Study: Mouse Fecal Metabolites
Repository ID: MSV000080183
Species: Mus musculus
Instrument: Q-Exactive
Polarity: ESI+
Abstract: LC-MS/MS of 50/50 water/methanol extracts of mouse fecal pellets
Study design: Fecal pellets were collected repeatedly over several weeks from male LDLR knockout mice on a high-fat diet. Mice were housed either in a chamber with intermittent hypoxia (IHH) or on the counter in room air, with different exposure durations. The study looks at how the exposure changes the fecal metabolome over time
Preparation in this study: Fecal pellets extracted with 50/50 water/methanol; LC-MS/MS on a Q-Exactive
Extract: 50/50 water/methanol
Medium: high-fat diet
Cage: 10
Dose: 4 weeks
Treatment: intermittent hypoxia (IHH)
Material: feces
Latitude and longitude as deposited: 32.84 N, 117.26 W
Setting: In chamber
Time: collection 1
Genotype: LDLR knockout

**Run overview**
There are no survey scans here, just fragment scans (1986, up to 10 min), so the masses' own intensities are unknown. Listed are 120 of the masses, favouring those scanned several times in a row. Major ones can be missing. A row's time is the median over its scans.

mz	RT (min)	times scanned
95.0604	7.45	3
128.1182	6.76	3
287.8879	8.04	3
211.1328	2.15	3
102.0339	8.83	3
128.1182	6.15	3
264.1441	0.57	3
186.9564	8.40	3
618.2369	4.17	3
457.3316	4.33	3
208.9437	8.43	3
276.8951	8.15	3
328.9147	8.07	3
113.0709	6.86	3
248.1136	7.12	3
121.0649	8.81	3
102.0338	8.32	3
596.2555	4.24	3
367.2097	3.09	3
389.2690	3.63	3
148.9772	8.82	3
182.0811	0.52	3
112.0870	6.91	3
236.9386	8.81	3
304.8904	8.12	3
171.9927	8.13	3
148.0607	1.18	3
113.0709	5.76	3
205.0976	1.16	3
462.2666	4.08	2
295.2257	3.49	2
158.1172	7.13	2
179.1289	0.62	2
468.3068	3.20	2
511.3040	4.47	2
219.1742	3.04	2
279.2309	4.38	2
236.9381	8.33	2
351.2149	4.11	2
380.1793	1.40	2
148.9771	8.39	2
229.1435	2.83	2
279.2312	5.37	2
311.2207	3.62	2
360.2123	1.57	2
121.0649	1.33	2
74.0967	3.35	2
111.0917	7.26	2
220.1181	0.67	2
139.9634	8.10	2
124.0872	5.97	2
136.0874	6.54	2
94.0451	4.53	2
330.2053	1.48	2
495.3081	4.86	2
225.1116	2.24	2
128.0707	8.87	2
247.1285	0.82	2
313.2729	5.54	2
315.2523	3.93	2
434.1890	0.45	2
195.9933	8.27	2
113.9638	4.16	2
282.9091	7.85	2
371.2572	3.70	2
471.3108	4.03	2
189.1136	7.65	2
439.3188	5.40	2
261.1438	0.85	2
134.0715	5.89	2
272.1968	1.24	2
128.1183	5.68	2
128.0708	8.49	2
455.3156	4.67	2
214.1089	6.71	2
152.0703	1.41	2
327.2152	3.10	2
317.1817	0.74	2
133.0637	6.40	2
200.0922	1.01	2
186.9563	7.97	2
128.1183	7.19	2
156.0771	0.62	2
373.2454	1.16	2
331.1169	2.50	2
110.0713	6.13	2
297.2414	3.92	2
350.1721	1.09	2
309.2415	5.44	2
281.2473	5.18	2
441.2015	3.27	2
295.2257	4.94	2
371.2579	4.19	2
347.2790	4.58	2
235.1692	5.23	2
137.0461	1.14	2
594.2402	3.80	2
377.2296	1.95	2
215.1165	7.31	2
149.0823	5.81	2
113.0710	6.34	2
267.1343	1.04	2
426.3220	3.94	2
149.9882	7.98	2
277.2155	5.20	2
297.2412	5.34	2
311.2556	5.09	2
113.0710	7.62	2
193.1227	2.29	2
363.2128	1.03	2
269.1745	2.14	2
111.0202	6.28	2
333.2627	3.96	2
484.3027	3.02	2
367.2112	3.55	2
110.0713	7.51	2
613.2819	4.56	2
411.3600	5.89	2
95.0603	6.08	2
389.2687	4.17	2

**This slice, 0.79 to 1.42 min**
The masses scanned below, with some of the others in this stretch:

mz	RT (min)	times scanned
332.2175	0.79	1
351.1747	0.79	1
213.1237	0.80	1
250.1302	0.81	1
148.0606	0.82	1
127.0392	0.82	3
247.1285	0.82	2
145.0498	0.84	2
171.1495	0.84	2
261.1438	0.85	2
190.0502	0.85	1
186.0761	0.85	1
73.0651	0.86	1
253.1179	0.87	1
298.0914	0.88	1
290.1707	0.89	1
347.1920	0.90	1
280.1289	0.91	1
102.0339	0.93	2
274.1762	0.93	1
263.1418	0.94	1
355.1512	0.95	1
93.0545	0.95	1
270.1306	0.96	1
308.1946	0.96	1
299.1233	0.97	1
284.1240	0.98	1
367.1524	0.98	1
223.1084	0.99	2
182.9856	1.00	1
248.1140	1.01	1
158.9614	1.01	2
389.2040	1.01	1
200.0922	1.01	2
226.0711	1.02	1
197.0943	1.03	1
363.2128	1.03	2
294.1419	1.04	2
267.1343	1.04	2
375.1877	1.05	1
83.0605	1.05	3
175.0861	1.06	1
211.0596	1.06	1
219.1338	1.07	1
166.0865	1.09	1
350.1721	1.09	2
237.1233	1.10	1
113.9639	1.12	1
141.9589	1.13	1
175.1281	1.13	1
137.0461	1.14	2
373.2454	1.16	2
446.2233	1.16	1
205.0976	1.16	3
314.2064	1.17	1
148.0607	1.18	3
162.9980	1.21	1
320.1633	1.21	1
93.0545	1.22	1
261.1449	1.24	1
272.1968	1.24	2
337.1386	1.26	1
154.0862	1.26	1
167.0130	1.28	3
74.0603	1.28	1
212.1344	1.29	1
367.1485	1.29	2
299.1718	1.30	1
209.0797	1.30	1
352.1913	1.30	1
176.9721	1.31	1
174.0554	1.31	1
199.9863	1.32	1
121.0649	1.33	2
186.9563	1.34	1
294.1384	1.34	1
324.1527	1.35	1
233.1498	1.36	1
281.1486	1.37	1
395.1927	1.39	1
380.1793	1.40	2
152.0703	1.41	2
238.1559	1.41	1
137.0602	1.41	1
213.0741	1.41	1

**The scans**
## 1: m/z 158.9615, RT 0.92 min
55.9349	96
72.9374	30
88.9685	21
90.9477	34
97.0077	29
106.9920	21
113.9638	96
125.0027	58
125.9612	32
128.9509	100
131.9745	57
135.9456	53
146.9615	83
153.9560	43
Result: Reads as salt cluster ion.

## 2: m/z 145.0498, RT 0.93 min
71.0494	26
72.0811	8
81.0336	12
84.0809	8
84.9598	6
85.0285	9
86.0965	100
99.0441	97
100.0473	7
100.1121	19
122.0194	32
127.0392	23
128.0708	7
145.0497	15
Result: Mass differences fit H2O to 127.0392, CH2O2 to 99.0441, CH2O2 + H2O to 81.0336, C2H2O3 to 71.0494. By mass alone: 85.0285 C4H5O2+.

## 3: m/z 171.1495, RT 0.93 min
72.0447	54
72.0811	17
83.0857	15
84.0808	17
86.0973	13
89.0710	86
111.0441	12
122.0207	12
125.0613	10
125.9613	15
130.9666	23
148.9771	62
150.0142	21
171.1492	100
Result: C9H19N2O+; most likely C9H18N2O as [M+H]+. No structure assigned.
Peak assignments:
72.0447 = C3H6NO+ (loss of C6H13N)
72.0811 = C4H10N+ (loss of C5H9NO)
83.0857 = C6H11+ (loss of C3H8N2O)
84.0808 = C5H10N+ (loss of C4H9NO)
86.0973 = C5H12N+ (loss of C4H7NO)
89.0710 = C3H9N2O+ (loss of C6H10)
171.1492 = C9H19N2O+ (precursor)

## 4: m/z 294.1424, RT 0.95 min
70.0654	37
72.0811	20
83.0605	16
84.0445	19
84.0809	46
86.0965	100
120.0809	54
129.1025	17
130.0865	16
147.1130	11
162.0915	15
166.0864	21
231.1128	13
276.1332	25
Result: C14H20N3O4+; most likely C14H19N3O4 as [M+H]+. No structure assigned.
Peak assignments:
70.0654 = C4H8N+
72.0811 = C4H10N+
83.0605 = C4H7N2+
84.0445 = C4H6NO+
84.0809 = C5H10N+
86.0965 = C5H12N+
120.0809 = C8H10N+ (loss of C6H10N2O4)
129.1025 = C6H13N2O+ (loss of C8H7NO3)
130.0865 = C6H12NO2+ (loss of C8H8N2O2)
147.1130 = C6H15N2O2+ (loss of C8H5NO2)
162.0915 = C10H12NO+ (loss of C4H8N2O3)
166.0864 = C9H12NO2+ (loss of C5H8N2O2)
231.1128 = C13H15N2O2+ (loss of CH5NO2)
276.1332 = C14H18N3O3+ (loss of H2O)

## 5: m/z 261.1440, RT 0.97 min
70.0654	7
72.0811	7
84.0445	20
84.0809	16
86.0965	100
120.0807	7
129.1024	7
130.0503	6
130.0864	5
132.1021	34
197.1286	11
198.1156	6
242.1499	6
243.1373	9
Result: [M+H]+ of C11H20N2O5; a weak lead is gamma-Glutamylleucine, CC(C)CC(NC(=O)CCC(N)C(=O)O)C(=O)O or something close to it. Likely class: Carboxylic acids and derivatives.
Peak assignments:
70.0654 = C4H8N+ (loss of C7H13NO5)
72.0811 = C4H10N+ (loss of C7H11NO5)
84.0445 = C4H6NO+ (loss of C7H15NO4)
84.0809 = C5H10N+ (loss of C6H11NO5)
86.0965 = C5H12N+ (loss of C6H9NO5)
120.0807 = C8H10N+
129.1024 = C6H13N2O+ (loss of C5H8O4)
130.0503 = C5H8NO3+ (loss of C6H13NO2)
130.0864 = C6H12NO2+ (loss of C5H9NO3)
132.1021 = C6H14NO2+ (loss of C5H7NO3)
197.1286 = C10H17N2O2+ (loss of CH2O2 + H2O)

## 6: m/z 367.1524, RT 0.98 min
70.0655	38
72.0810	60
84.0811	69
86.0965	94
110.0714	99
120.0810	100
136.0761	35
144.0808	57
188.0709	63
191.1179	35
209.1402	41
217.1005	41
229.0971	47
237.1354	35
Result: Best ion formula, uncertain: C17H23N2O7+.
Peak assignments:
70.0655 = C4H8N+
72.0810 = C4H10N+
84.0811 = C5H10N+
86.0965 = C5H12N+
120.0810 = C8H10N+
136.0761 = C8H10NO+
144.0808 = C10H10N+
188.0709 = C11H10NO2+ (loss of C6H13NO5)
191.1179 = C11H15N2O+ (loss of C6H8O6)
229.0971 = C13H13N2O2+ (loss of C4H10O5)

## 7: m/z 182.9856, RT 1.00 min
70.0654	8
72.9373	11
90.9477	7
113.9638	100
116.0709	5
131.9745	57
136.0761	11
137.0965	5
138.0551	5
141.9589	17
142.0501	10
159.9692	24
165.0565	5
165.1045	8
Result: Reads as inorganic or metal-containing ion.

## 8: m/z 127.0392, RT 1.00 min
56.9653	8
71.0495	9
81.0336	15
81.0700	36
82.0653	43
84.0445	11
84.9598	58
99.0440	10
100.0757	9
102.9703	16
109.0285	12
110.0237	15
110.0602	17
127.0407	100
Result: Mass differences fit H2O to 109.0285, CO to 99.0440, CH2O2 to 81.0336.

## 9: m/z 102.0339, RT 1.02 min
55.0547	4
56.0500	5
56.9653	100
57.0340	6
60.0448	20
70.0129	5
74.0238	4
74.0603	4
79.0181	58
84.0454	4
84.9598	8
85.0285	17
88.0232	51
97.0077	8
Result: Not annotated.

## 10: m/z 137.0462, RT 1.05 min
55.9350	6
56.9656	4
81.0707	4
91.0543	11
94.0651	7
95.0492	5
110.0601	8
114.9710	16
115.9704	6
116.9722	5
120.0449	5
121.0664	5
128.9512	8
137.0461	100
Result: Best ion formula, uncertain: C5H5N4O+. Possibly formed in the source.

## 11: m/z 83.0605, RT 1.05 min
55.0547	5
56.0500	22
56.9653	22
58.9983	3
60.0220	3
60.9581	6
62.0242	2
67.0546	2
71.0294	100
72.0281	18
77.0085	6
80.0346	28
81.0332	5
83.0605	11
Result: Best ion formula, uncertain: C4H7N2+. The call may need more than this one scan. Much of the strong signal is not assigned to this ion.

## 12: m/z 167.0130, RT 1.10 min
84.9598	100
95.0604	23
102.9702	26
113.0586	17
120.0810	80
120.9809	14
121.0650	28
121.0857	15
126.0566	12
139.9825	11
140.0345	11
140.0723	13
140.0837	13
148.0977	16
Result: Reads as inorganic or metal-containing ion. A better scan would help confirm this.

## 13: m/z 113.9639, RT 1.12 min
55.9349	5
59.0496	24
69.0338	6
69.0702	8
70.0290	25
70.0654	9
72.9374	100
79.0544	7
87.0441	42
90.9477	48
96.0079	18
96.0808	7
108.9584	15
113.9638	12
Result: Likely iron adduct ion: FeC2H4NO+.

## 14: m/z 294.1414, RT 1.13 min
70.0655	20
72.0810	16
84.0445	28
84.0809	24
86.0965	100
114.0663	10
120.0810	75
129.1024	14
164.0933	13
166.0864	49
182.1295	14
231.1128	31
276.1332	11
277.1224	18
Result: C12H21N3NaO4+; most likely C12H21N3O4 as [M+Na]+. No structure assigned. This ion alone may not settle the call.
Peak assignments:
70.0655 = C4H8N+
72.0810 = C4H10N+
84.0445 = C4H6NO+
84.0809 = C5H10N+
86.0965 = C5H12N+
114.0663 = C4H8N3O+ (loss of C8H13NaO3)
120.0810 = C8H10N+ (loss of C4H11N2NaO4)
129.1024 = C6H13N2O+ (loss of C6H8NNaO3)
166.0864 = C9H12NO2+ (loss of C3H9N2NaO2)
182.1295 = C9H16N3O+ (loss of C3H5NaO3)
276.1332 = C12H19N3NaO3+ (loss of H2O)

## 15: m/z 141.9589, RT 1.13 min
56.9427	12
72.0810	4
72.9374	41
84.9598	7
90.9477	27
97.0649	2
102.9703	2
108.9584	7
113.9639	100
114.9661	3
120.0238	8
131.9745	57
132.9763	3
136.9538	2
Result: Reads as inorganic or metal-containing ion.

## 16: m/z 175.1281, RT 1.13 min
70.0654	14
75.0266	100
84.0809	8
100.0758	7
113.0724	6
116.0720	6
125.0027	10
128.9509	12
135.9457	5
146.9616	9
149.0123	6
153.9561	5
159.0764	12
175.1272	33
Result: Best ion formula, uncertain: C8H19N2S+.
Peak assignments:
70.0654 = C4H8N+ (loss of C4H11NS)
75.0266 = C3H7S+ (loss of C5H12N2)
84.0809 = C5H10N+ (loss of C3H9NS)
175.1272 = C8H19N2S+ (precursor)

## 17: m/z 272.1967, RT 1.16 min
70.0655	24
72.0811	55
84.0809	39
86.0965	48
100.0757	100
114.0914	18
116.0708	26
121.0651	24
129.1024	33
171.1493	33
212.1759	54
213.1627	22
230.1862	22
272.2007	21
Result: Tentatively N-[4-[3-acetamidopropyl(acetyl)amino]butyl]acetamide, CC(=O)NCCCCN(CCCNC(C)=O)C(C)=O (C13H25N3O3, [M+H]+).
Peak assignments:
70.0655 = C4H8N+
72.0811 = C4H10N+
84.0809 = C5H10N+ (loss of C8H16N2O3)
86.0965 = C5H12N+ (loss of C8H14N2O3)
100.0757 = C5H10NO+ (loss of C8H16N2O2)
114.0914 = C6H12NO+ (loss of C7H14N2O2)
116.0708 = C5H10NO2+ (loss of C8H16N2O)
121.0651 = C8H9O+
129.1024 = C6H13N2O+ (loss of C7H13NO2)
171.1493 = C9H19N2O+ (loss of C4H7NO2)
212.1759 = C11H22N3O+ (loss of C2H4O2)
230.1862 = C11H24N3O2+ (loss of C2H2O)
Structure candidates for C13H25N3O3 [M+H]+, most likely first:
N-[4-[3-acetamidopropyl(acetyl)amino]butyl]acetamide, CC(=O)NCCCCN(CCCNC(C)=O)C(C)=O 0.52
something else 0.48

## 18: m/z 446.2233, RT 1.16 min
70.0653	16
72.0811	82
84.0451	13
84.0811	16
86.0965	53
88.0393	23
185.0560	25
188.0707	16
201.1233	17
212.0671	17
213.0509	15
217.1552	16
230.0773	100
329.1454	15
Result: Best ion formula, uncertain: C18H32N5O8+. This ion alone may not settle the call.
Peak assignments:
70.0653 = C4H8N+
72.0811 = C4H10N+
84.0451 = C4H6NO+
84.0811 = C5H10N+
86.0965 = C5H12N+
88.0393 = C3H6NO2+
185.0560 = C7H9N2O4+
188.0707 = C11H10NO2+
201.1233 = C9H17N2O3+
212.0671 = C8H10N3O4+
213.0509 = C8H9N2O5+
217.1552 = C10H21N2O3+
230.0773 = C8H12N3O5+
329.1454 = C13H21N4O6+ (loss of C5H11NO2)

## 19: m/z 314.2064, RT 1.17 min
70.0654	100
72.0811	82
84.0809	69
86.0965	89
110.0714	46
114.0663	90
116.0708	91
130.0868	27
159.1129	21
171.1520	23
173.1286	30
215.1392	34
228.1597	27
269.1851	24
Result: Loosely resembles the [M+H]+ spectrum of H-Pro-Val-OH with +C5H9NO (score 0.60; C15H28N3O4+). Candidate ion formulas, none certain: C15H28N3O4+, score 0.17. Mass differences fit CH3NO to 269.1851. By mass alone: 116.0708 C5H10NO2+, 86.0965 C5H12N+, 84.0809 C5H10N+, 72.0811 C4H10N+, 70.0654 C4H8N+. Often a marker: 86.0965 (leucine or isoleucine immonium), 84.0809 (lysine or pipecolate immonium), 70.0654 (proline immonium); isomers are possible.

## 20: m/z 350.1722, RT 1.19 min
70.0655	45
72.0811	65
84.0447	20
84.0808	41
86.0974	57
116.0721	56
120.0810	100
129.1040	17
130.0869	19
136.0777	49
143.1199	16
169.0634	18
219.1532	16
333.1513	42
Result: [M+H]+ of C17H23N3O5; a weak lead is Ala-Tyr-Pro, CC(N)C(=O)NC(Cc1ccc(O)cc1)C(=O)N1CCCC1C(=O)O or something close to it. A better scan would help confirm this.
Peak assignments:
70.0655 = C4H8N+
72.0811 = C4H10N+
84.0447 = C4H6NO+
84.0808 = C5H10N+
86.0974 = C5H12N+
120.0810 = C8H10N+
130.0869 = C6H12NO2+

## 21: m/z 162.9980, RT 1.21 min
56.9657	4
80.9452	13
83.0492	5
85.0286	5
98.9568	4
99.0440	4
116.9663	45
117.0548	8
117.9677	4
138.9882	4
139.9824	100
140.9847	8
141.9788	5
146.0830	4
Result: Reads as inorganic or metal-containing ion.

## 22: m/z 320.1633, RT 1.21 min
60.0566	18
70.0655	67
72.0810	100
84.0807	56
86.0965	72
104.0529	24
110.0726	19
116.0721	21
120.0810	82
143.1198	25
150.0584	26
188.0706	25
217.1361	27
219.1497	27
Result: Candidate ion formulas, none certain: C13H26N3O4S+, score 0.47. By mass alone: 120.0810 C8H10N+, 86.0965 C5H12N+, 84.0807 C5H10N+, 72.0810 C4H10N+, 70.0655 C4H8N+. Often a marker: 120.0810 (phenylalanine immonium), 86.0965 (leucine or isoleucine immonium), 84.0807 (lysine or pipecolate immonium); isomers are possible.

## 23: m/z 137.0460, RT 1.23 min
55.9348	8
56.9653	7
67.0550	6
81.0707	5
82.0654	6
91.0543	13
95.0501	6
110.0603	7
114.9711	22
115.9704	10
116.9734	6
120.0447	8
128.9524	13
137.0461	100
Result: C5H5N4O+; most likely C5H4N4O as [M+H]+. No structure assigned.

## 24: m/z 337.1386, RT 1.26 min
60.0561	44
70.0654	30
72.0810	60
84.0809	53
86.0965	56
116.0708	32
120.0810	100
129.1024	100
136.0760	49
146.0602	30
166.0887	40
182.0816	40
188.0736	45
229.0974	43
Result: C16H21N2O6+; most likely C16H20N2O6 as [M+H]+. No structure assigned. A better scan would help confirm this.
Peak assignments:
70.0654 = C4H8N+
72.0810 = C4H10N+
84.0809 = C5H10N+
86.0965 = C5H12N+
116.0708 = C5H10NO2+
120.0810 = C8H10N+
129.1024 = C6H13N2O+
136.0760 = C8H10NO+
146.0602 = C9H8NO+ (loss of C7H13NO5)
182.0816 = C9H12NO3+ (loss of C7H9NO3)
229.0974 = C13H13N2O2+ (loss of C3H8O4)

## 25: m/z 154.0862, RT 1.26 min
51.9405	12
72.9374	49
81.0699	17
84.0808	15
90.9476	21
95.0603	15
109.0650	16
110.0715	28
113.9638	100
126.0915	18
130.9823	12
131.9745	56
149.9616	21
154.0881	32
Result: Ion formula C8H12NO2+; adduct and structure open. A better scan would help confirm this. Much of the strong signal is not assigned to this ion.

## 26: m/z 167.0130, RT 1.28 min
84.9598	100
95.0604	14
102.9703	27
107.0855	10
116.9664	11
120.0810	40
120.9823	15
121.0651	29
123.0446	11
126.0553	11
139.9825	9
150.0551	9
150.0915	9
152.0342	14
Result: Reads as inorganic or metal-containing ion. A better scan would help confirm this.

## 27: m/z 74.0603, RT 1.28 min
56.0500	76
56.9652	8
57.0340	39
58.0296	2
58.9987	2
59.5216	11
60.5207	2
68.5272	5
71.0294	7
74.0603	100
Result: C3H8NO+; most likely C3H7NO as [M+H]+. No structure assigned.
Peak assignments:
56.0500 = C3H6N+ (loss of H2O)
57.0340 = C3H5O+ (loss of NH3)
74.0603 = C3H8NO+ (precursor)
Structure candidates for C3H7NO [M+H]+, most likely first:
Aminoacetone, CC(=O)CN 0.26
Propanamide, CCC(N)=O 0.04
3-Aminopropanal, NCCC=O 0.03
something else 0.67

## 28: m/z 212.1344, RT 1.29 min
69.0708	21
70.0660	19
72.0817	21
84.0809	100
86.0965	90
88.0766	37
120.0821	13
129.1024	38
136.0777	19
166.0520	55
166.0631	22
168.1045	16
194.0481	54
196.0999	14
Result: No confident match or formula.

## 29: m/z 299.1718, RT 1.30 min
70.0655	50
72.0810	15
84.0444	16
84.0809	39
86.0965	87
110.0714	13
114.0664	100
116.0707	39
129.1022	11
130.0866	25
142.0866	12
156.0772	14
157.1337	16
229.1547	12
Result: Best ion formula, uncertain: C13H23N4O4+. This ion alone may not settle the call.
Peak assignments:
70.0655 = C4H8N+
72.0810 = C4H10N+
84.0444 = C4H6NO+
84.0809 = C5H10N+
86.0965 = C5H12N+
110.0714 = C5H8N3+ (loss of C8H15NO4)
114.0664 = C4H8N3O+ (loss of C9H15NO3)
116.0707 = C5H10NO2+ (loss of C8H13N3O2)
129.1022 = C6H13N2O+ (loss of C7H10N2O3)
130.0866 = C6H12NO2+ (loss of C7H11N3O2)
142.0866 = C7H12NO2+ (loss of C6H11N3O2)
156.0772 = C6H10N3O2+ (loss of C7H13NO2)
157.1337 = C8H17N2O+ (loss of C5H6N2O3)
229.1547 = C11H21N2O3+ (loss of C2H2N2O)

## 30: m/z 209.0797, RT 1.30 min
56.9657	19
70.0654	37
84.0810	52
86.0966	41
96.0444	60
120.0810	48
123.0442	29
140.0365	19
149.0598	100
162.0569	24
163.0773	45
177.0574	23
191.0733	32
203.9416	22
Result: Mass differences fit C2H4O2 to 149.0598. By mass alone: 70.0654 C4H8N+. Often a marker: 70.0654 (proline immonium); isomers are possible.

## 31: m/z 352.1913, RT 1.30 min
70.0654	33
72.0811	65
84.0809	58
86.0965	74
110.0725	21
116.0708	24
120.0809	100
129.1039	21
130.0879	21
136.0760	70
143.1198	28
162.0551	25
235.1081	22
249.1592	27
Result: Best ion formula, uncertain: C14H30N3O5S+. This ion alone may not settle the call.
Peak assignments:
70.0654 = C4H8N+
72.0811 = C4H10N+
84.0809 = C5H10N+
86.0965 = C5H12N+
116.0708 = C5H10NO2+
120.0809 = C8H10N+
136.0760 = C8H10NO+
162.0551 = C9H8NO2+
249.1592 = C14H21N2O2+

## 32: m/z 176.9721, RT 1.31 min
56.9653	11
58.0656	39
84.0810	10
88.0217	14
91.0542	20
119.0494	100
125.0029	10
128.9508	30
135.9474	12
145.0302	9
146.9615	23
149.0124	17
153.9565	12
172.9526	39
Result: Reads as inorganic or metal-containing ion. A better scan would help confirm this.

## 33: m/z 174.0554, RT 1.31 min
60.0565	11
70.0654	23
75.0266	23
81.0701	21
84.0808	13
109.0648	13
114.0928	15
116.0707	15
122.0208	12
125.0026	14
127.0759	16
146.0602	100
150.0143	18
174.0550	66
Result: Ion formula C10H8NO2+; adduct and structure open. A better scan would help confirm this.

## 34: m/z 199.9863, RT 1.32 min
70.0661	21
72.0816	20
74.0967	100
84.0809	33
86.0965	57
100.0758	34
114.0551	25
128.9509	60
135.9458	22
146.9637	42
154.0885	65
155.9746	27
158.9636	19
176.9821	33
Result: Reads as inorganic or metal-containing ion. A better scan would help confirm this.

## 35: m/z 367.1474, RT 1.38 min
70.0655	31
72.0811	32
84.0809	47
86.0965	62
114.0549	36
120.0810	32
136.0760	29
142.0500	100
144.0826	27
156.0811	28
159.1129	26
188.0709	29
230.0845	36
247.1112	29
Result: C17H23N2O7+; most likely C17H22N2O7 as [M+H]+. No structure assigned.
Peak assignments:
70.0655 = C4H8N+
72.0811 = C4H10N+
84.0809 = C5H10N+
86.0965 = C5H12N+
114.0549 = C5H8NO2+
120.0810 = C8H10N+
136.0760 = C8H10NO+
142.0500 = C6H8NO3+
156.0811 = C11H10N+
159.1129 = C7H15N2O2+
188.0709 = C11H10NO2+ (loss of C6H13NO5)

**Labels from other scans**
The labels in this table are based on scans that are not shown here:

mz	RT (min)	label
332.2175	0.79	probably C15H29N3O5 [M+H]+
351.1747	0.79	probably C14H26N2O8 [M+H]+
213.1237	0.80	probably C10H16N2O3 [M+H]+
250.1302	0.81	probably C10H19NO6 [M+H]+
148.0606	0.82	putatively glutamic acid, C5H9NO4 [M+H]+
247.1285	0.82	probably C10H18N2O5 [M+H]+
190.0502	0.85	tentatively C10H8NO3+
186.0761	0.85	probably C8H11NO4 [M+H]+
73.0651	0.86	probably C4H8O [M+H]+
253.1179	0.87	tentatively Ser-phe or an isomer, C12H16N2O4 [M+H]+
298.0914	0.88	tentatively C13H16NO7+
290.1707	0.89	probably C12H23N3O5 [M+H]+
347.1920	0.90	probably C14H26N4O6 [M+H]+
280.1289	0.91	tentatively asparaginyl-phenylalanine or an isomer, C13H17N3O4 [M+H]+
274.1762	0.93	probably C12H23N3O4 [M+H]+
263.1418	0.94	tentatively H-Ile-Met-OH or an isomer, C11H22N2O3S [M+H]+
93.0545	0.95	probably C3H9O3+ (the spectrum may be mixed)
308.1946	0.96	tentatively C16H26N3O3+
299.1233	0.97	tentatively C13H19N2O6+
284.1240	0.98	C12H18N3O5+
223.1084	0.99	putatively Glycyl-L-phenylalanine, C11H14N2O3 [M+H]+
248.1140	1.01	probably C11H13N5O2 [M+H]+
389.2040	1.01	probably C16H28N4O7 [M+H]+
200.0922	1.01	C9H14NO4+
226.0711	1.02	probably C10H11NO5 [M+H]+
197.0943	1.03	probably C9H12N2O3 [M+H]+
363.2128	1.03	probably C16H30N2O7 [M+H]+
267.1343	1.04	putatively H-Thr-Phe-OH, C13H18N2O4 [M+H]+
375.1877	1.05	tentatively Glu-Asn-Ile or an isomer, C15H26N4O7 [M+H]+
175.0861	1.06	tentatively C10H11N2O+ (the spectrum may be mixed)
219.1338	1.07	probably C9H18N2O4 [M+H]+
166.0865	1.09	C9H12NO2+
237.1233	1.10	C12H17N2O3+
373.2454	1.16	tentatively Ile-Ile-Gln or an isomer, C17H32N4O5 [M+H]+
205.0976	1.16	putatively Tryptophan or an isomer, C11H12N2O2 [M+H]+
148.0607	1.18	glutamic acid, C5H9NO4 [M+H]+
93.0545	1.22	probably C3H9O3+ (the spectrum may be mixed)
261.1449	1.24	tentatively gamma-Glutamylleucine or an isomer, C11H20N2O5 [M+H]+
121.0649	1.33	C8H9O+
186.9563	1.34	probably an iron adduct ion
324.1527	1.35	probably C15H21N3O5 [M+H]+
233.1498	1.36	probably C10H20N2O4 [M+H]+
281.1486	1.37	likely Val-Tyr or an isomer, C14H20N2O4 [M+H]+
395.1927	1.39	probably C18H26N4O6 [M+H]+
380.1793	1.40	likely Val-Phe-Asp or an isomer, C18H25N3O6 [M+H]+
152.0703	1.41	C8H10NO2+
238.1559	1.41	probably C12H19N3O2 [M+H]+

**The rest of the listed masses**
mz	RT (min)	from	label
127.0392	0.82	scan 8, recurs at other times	unknown (perhaps background, or a peak's tail)
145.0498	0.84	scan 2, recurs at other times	unknown (perhaps background, or a peak's tail)
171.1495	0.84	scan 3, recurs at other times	probably C9H18N2O [M+H]+ (perhaps background, or a peak's tail)
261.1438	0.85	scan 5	tentatively gamma-Glutamylleucine or an isomer, C11H20N2O5 [M+H]+
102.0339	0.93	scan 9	unknown
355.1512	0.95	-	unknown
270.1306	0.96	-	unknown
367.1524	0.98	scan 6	tentatively C17H23N2O7+
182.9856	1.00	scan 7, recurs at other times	probably an inorganic or metal-containing ion (perhaps background, or a peak's tail)
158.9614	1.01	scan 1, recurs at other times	probably a salt cluster ion (perhaps background, or a peak's tail)
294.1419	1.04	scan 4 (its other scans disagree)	probably C14H19N3O4 [M+H]+
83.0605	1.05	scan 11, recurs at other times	tentatively C4H7N2+ (the spectrum may be mixed) (perhaps background, or a peak's tail)
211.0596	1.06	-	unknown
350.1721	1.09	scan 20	tentatively Ala-Tyr-Pro or an isomer, C17H23N3O5 [M+H]+
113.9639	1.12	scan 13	probably an iron adduct ion
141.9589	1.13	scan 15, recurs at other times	probably an inorganic or metal-containing ion (perhaps background, or a peak's tail)
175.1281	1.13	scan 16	tentatively C8H19N2S+
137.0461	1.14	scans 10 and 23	probably C5H4N4O [M+H]+
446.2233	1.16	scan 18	tentatively C18H32N5O8+
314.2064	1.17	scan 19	unknown
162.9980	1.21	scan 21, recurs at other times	probably an inorganic or metal-containing ion (perhaps background, or a peak's tail)
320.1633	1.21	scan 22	unknown
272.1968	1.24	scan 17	tentatively N-[4-[3-acetamidopropyl(acetyl)amino]butyl]acetamide, C13H25N3O3 [M+H]+
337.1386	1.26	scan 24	probably C16H20N2O6 [M+H]+
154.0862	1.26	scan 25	probably C8H12NO2+ (the spectrum may be mixed)
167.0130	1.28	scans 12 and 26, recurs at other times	probably an inorganic or metal-containing ion (perhaps background, or a peak's tail)
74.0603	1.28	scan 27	probably C3H7NO [M+H]+
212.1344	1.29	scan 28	unknown
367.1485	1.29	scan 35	probably C17H22N2O7 [M+H]+
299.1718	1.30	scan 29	tentatively C13H23N4O4+
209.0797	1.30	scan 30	unknown
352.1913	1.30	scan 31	tentatively C14H30N3O5S+
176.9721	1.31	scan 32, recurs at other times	probably an inorganic or metal-containing ion (perhaps background, or a peak's tail)
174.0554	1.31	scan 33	probably C10H8NO2+
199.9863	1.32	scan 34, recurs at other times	probably an inorganic or metal-containing ion (perhaps background, or a peak's tail)
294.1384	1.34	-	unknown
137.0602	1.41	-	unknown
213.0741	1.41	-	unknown